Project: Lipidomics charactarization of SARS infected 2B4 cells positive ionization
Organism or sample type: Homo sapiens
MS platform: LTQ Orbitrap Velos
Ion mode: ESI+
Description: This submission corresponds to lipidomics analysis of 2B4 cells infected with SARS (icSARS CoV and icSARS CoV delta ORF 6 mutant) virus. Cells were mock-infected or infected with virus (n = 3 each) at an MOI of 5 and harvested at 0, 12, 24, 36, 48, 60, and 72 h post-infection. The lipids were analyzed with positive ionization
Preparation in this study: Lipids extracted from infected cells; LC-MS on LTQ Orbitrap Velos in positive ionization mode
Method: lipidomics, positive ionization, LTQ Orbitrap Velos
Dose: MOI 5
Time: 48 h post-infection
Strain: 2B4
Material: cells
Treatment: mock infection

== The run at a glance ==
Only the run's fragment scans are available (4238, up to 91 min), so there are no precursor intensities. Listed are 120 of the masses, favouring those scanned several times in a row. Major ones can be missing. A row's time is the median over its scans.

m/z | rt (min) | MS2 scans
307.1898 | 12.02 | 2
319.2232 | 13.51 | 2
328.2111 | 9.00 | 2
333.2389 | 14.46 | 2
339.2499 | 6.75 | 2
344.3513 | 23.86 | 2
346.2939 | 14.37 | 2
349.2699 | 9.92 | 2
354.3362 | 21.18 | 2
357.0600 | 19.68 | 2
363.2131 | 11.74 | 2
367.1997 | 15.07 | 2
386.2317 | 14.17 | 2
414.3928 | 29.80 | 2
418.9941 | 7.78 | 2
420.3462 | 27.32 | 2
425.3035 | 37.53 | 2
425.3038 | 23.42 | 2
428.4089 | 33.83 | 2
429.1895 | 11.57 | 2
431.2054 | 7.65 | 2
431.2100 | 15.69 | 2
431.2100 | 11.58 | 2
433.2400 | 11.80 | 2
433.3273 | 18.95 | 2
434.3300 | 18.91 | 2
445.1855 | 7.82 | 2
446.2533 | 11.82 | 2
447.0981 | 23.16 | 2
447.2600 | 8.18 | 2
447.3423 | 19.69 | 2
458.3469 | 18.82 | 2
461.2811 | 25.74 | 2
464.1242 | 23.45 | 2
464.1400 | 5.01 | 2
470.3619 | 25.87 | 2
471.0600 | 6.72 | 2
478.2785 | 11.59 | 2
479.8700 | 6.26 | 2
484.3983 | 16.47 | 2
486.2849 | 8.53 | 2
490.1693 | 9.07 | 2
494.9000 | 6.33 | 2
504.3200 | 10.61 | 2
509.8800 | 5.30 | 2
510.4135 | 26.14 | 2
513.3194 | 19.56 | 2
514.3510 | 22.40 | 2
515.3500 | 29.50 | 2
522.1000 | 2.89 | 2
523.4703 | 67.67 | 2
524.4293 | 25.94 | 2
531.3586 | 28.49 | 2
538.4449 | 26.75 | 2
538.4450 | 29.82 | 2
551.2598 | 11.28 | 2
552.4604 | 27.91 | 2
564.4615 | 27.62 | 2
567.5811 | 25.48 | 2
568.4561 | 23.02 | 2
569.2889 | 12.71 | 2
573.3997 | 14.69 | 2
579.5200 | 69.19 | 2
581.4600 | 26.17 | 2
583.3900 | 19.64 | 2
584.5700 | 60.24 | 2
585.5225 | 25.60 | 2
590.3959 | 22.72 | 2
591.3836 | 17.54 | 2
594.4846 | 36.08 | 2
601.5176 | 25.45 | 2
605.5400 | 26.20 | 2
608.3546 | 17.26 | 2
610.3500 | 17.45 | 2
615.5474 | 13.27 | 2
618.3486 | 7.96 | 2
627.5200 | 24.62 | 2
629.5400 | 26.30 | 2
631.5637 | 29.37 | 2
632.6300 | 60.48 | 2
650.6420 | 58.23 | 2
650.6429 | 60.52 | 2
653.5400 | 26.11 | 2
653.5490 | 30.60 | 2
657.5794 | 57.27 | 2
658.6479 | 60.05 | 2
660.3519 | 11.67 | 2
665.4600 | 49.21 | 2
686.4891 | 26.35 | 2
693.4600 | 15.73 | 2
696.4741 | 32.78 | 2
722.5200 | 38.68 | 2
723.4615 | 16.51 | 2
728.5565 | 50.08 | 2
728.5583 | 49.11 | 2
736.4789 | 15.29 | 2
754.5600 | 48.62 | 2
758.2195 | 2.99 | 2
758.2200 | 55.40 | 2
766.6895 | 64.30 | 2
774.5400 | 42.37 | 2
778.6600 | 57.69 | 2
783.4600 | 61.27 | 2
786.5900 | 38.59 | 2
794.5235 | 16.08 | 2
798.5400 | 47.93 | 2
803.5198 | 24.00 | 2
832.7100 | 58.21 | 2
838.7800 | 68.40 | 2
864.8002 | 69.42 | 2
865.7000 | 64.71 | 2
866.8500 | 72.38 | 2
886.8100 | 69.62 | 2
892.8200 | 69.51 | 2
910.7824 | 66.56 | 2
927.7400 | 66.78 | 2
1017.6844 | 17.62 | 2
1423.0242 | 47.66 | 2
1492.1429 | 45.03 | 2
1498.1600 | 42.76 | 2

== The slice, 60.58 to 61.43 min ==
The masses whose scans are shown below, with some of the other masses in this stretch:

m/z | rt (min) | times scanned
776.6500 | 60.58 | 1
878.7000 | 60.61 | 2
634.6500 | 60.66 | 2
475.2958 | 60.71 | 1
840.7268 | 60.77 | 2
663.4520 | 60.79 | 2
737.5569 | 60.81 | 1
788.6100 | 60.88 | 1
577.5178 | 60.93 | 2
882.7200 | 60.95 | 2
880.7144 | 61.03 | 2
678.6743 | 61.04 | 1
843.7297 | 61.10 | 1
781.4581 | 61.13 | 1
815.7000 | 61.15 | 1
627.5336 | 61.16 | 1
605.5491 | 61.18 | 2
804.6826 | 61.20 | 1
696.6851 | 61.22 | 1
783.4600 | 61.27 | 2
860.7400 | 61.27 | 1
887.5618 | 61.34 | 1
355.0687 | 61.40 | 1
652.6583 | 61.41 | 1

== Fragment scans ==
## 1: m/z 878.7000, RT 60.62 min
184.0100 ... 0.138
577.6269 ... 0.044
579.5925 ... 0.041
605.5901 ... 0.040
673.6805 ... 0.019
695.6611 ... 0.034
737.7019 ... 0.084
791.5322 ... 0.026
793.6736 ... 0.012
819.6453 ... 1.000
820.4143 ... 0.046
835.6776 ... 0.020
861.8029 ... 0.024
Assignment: Tentative composition C52H97NO7P+. A better scan would help confirm this.
Peak assignments:
- m/z 819.6453 C49H90NO6P+•
- m/z 577.6269 C40H81O+

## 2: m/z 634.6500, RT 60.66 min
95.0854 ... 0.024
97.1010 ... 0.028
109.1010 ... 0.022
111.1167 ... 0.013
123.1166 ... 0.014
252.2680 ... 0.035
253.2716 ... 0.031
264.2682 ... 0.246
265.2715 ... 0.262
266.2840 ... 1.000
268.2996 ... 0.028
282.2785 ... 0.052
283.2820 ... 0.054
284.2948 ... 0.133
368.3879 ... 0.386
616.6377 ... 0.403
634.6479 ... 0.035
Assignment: Ion formula C42H84NO2+; adduct and structure open.
Peak assignments:
- m/z 634.6479 precursor
- m/z 616.6377 C42H82NO+
- m/z 368.3879 C24H50NO+
- m/z 284.2948 C18H38NO+
- m/z 282.2785 C18H36NO+
- m/z 266.2840 C18H36N+
- m/z 264.2682 C18H34N+

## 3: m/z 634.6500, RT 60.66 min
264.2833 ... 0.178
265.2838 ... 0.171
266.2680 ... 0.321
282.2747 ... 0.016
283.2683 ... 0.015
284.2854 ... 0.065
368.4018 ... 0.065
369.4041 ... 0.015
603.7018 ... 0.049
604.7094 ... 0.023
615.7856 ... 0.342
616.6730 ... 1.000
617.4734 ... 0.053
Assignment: Ion formula C42H84NO2+; adduct and structure open. A better scan would help confirm this. Much of the strong signal is not assigned to this ion.

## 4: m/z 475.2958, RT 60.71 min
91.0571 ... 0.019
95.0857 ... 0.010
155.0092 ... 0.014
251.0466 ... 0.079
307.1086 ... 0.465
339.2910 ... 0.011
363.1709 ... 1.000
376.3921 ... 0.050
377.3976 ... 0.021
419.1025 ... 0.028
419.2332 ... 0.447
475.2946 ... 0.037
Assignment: Ion C28H44O4P+, likely [M+H]+ of C28H43O4P; structure open. Likely class: Organic phosphoric acids and derivatives.
Peak assignments:
- m/z 475.2946 precursor
- m/z 419.2332 C24H36O4P+
- m/z 363.1709 C20H28O4P+
- m/z 307.1086 C16H20O4P+
- m/z 251.0466 C12H12O4P+
Possible structures for C28H43O4P [M+H]+ (probability):
- bis(2,4-ditert-butylphenyl) hydrogen phosphate, CC(C)(C)c1ccc(OP(=O)(O)Oc2ccc(C(C)(C)C)cc2C(C)(C)C)c(C(C)(C)C)c1: 35%
- not listed: 65%

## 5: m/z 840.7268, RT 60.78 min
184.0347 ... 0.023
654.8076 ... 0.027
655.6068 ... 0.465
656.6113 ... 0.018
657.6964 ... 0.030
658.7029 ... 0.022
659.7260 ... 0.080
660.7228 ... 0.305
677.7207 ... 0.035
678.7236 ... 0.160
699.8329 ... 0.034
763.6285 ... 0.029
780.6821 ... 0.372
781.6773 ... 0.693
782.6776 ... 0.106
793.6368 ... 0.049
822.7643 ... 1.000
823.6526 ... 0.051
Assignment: Ion formula C50H98NO8+; adduct and structure open. A better scan would help confirm this.

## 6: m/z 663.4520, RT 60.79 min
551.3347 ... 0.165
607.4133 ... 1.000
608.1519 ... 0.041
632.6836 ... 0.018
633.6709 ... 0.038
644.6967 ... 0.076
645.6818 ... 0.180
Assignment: Ion formula C42H64O4P+; adduct and structure open. A better scan would help confirm this. Much of the strong signal is not assigned to this ion.

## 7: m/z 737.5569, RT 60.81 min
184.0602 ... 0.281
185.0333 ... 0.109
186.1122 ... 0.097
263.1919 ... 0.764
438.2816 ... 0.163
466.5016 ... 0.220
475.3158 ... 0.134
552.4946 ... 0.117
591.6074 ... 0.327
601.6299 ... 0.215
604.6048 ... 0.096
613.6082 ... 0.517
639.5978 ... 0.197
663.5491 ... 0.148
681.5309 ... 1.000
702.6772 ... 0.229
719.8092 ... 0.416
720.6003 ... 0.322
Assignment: Tentative composition C42H78N2O6P+. A better scan would help confirm this.

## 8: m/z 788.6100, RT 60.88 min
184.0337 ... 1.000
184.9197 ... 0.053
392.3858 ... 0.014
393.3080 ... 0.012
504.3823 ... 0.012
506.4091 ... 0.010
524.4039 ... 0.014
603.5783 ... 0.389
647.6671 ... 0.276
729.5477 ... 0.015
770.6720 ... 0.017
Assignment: Tentative composition C44H87NO8P+.

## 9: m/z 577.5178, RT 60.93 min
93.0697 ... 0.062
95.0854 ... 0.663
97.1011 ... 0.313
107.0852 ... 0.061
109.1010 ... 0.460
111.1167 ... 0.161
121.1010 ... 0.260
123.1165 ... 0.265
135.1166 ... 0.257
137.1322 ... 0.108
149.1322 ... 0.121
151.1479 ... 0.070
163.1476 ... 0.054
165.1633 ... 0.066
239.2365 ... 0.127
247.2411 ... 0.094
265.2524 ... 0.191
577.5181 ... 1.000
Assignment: Ion formula C37H69O4+; adduct and structure open. Likely class: Glycerolipids.
Peak assignments:
- m/z 577.5181 precursor
- m/z 265.2524 C18H33O+
- m/z 247.2411 C18H31+
- m/z 239.2365 C16H31O+
- m/z 165.1633 C12H21+
- m/z 163.1476 C12H19+
- m/z 151.1479 C11H19+
- m/z 149.1322 C11H17+
- m/z 137.1322 C10H17+
- m/z 135.1166 C10H15+
- m/z 123.1165 C9H15+
- m/z 121.1010 C9H13+
- m/z 111.1167 C8H15+
- m/z 109.1010 C8H13+
- m/z 107.0852 C8H11+
- m/z 97.1011 C7H13+
- m/z 95.0854 C7H11+
- m/z 93.0697 C7H9+

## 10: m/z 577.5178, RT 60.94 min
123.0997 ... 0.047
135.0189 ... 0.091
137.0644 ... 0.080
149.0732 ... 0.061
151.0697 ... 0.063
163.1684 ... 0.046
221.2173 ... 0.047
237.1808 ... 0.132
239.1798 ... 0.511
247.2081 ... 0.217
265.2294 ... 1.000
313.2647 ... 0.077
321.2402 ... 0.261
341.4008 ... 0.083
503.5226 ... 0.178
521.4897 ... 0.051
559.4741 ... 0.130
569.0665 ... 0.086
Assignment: Ion formula C37H69O4+; adduct and structure open. A better scan would help confirm this.

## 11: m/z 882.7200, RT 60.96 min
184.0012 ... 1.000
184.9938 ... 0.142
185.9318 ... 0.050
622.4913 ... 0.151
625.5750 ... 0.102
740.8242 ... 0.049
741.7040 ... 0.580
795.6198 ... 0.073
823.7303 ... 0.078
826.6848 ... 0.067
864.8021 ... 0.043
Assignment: Tentatively the lipid PC O-44:4 (C52H98NO7P, [M+H]+). The selected precursor is its M+2 isotope peak.

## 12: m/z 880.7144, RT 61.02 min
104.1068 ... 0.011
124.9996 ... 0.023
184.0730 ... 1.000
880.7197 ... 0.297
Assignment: Lipid PC O-44:4 (C52H98NO7P, [M+H]+); chains and positions are not fixed.
Peak assignments:
- m/z 880.7197 precursor
- m/z 184.0730 C5H15NO4P+

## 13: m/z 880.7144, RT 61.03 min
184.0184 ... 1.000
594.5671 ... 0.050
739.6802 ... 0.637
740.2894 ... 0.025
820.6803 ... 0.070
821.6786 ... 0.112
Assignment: Tentative composition C52H99NO7P+. A better scan would help confirm this.

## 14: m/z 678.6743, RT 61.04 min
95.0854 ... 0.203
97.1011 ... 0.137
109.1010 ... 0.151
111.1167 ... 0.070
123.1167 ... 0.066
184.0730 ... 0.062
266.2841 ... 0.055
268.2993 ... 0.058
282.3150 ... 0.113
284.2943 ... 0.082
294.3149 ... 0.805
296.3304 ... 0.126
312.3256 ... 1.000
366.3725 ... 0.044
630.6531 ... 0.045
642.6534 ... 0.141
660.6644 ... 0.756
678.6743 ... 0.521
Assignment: Tentatively the lipid Cer 44:1;O2 (C44H87NO3, [M+H]+).
Peak assignments:
- m/z 678.6743 precursor
- m/z 660.6644 C44H86NO2+
- m/z 642.6534 C44H84NO+
- m/z 630.6531 C43H84NO+
- m/z 366.3725 C24H48NO+
- m/z 312.3256 C20H42NO+
- m/z 296.3304 C20H42N+
- m/z 294.3149 C20H40N+
- m/z 284.2943 C18H38NO+
- m/z 282.3150 C19H40N+
- m/z 268.2993 C18H38N+
- m/z 266.2841 C18H36N+
- m/z 123.1167 C9H15+
- m/z 111.1167 C8H15+
- m/z 109.1010 C8H13+
- m/z 97.1011 C7H13+
- m/z 95.0854 C7H11+

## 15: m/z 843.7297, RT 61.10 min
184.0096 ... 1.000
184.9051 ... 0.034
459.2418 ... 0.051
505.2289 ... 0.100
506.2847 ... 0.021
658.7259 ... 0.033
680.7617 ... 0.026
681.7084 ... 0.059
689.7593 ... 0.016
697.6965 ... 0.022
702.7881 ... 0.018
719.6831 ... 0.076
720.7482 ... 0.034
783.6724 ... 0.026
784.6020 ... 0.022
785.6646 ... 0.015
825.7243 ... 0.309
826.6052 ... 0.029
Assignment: Tentative composition C49H100N2O6P+. A better scan would help confirm this.

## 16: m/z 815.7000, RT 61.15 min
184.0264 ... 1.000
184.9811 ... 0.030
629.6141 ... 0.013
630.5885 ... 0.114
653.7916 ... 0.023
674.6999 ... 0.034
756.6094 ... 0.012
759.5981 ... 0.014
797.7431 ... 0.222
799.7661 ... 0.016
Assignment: Tentative composition C47H96N2O6P+. A better scan would help confirm this.

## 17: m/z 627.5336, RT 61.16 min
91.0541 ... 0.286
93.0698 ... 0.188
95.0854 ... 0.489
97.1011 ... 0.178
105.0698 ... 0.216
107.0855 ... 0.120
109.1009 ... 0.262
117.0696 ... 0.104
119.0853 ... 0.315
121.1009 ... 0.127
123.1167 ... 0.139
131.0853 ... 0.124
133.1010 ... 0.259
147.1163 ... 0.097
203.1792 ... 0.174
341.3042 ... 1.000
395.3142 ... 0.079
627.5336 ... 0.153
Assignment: Ion C41H71O4+, likely [M+H-H2O]+ of C41H72O5; structure open. Likely class: Glycerolipids.
Peak assignments:
- m/z 627.5336 precursor
- m/z 395.3142 C24H43O4+
- m/z 341.3042 C21H41O3+
- m/z 203.1792 C15H23+
- m/z 147.1163 C11H15+
- m/z 133.1010 C10H13+
- m/z 131.0853 C10H11+
- m/z 123.1167 C9H15+
- m/z 121.1009 C9H13+
- m/z 119.0853 C9H11+
- m/z 117.0696 C9H9+
- m/z 109.1009 C8H13+
- m/z 107.0855 C8H11+
- m/z 105.0698 C8H9+
- m/z 97.1011 C7H13+
- m/z 95.0854 C7H11+
- m/z 93.0698 C7H9+
- m/z 91.0541 C7H7+

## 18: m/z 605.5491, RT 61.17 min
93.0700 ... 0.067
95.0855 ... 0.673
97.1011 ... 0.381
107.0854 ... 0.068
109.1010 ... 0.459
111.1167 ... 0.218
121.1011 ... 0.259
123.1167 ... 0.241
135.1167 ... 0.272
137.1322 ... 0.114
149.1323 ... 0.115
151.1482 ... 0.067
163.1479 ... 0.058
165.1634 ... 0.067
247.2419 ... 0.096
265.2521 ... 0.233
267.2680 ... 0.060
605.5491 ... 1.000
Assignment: Ion C39H73O4+, likely [M+H-H2O]+ of C39H74O5; structure open. Likely class: Glycerolipids.
Peak assignments:
- m/z 605.5491 precursor
- m/z 267.2680 C18H35O+
- m/z 265.2521 C18H33O+
- m/z 247.2419 C18H31+
- m/z 165.1634 C12H21+
- m/z 163.1479 C12H19+
- m/z 151.1482 C11H19+
- m/z 149.1323 C11H17+
- m/z 137.1322 C10H17+
- m/z 135.1167 C10H15+
- m/z 123.1167 C9H15+
- m/z 121.1011 C9H13+
- m/z 111.1167 C8H15+
- m/z 109.1010 C8H13+
- m/z 107.0854 C8H11+
- m/z 97.1011 C7H13+
- m/z 95.0855 C7H11+
- m/z 93.0700 C7H9+

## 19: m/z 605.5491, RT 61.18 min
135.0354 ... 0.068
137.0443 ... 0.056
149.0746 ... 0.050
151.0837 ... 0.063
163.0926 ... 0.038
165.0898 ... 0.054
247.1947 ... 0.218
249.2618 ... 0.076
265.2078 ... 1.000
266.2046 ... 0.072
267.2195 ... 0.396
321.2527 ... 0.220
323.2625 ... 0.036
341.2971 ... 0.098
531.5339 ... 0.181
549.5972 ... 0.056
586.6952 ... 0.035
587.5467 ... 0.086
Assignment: Ion formula C39H73O4+; adduct and structure open. A better scan would help confirm this.

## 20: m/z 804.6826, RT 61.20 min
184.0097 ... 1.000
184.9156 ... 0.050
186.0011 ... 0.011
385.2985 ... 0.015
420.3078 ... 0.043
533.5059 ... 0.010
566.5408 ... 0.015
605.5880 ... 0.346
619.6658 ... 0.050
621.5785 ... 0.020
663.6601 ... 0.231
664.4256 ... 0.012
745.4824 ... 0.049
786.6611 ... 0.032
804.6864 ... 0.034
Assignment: Tentative composition C46H95NO7P+. A better scan would help confirm this. Much of the strong signal is not assigned to this ion.

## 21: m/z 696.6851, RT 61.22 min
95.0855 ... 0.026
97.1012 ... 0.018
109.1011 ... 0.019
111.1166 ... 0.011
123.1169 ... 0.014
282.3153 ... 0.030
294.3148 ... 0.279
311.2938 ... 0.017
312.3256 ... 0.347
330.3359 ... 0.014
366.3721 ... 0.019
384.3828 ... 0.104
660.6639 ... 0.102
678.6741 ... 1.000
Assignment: Ion C44H90NO4+, likely [M+H]+ of C44H89NO4; structure open. Likely class: Sphingolipids.
Peak assignments:
- m/z 678.6741 C44H88NO3+
- m/z 660.6639 C44H86NO2+
- m/z 384.3828 C24H50NO2+
- m/z 312.3256 C20H42NO+
- m/z 294.3148 C20H40N+

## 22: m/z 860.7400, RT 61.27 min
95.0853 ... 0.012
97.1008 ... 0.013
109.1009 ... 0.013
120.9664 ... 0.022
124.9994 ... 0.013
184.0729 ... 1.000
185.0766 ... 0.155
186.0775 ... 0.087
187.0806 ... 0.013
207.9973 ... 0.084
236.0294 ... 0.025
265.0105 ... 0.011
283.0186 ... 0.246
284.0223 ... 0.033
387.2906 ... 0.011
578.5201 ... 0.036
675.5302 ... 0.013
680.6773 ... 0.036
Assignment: Level 3: PC O-42:0 | C50H102NO7P | [M+H]+.
Peak assignments:
- m/z 184.0729 C5H15NO4P+

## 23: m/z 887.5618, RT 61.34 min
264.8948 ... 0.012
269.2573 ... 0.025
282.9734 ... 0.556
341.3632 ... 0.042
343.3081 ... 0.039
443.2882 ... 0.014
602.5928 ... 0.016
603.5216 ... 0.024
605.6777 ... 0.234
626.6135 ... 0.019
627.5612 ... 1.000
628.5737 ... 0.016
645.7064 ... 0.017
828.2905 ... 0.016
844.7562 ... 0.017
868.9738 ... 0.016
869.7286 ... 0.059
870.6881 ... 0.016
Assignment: Tentatively the lipid PI 38:4 (C47H83O13P, [M+H]+). A better scan would help confirm this.

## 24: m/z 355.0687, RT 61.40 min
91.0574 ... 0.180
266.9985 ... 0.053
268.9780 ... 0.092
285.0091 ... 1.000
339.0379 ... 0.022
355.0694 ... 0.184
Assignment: Reads as siloxane background ion.

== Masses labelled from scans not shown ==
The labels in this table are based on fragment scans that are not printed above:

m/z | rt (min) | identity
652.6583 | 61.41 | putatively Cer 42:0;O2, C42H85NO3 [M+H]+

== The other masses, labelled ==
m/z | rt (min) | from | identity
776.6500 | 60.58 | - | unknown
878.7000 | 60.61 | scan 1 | tentatively C52H97NO7P+
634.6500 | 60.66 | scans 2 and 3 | C42H84NO2+
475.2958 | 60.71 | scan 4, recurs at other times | probably C28H43O4P [M+H]+ (perhaps background, or a peak's tail)
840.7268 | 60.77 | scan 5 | probably C50H98NO8+
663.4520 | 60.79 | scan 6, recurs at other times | probably C42H64O4P+ (the spectrum may be mixed) (perhaps background, or a peak's tail)
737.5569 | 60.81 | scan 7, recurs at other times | tentatively C42H78N2O6P+ (perhaps background, or a peak's tail)
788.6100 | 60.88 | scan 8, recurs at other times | tentatively C44H87NO8P+ (perhaps background, or a peak's tail)
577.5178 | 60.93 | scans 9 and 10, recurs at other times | C37H69O4+ (perhaps background, or a peak's tail)
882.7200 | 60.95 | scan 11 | perhaps an isotope peak of C52H99NO7P+
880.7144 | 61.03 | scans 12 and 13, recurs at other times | PC O-44:4, C52H98NO7P [M+H]+ (perhaps background, or a peak's tail)
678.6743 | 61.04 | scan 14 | tentatively Cer 44:1;O2, C44H87NO3 [M+H]+
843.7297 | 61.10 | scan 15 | tentatively C49H100N2O6P+
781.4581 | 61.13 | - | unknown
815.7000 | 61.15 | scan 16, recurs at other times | tentatively C47H96N2O6P+ (perhaps background, or a peak's tail)
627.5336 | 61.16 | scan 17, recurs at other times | probably C41H72O5 [M+H-H2O]+ (perhaps background, or a peak's tail)
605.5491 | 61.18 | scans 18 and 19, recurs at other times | probably C39H74O5 [M+H-H2O]+ (perhaps background, or a peak's tail)
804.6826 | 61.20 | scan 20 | tentatively C46H95NO7P+ (the spectrum may be mixed)
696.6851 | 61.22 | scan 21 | probably C44H89NO4 [M+H]+
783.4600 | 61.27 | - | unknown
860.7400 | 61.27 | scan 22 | PC O-42:0, C50H102NO7P [M+H]+
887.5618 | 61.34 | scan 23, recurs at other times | tentatively PI 38:4, C47H83O13P [M+H]+ (perhaps background, or a peak's tail)
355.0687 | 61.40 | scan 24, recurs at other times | probably a siloxane background ion (perhaps background, or a peak's tail)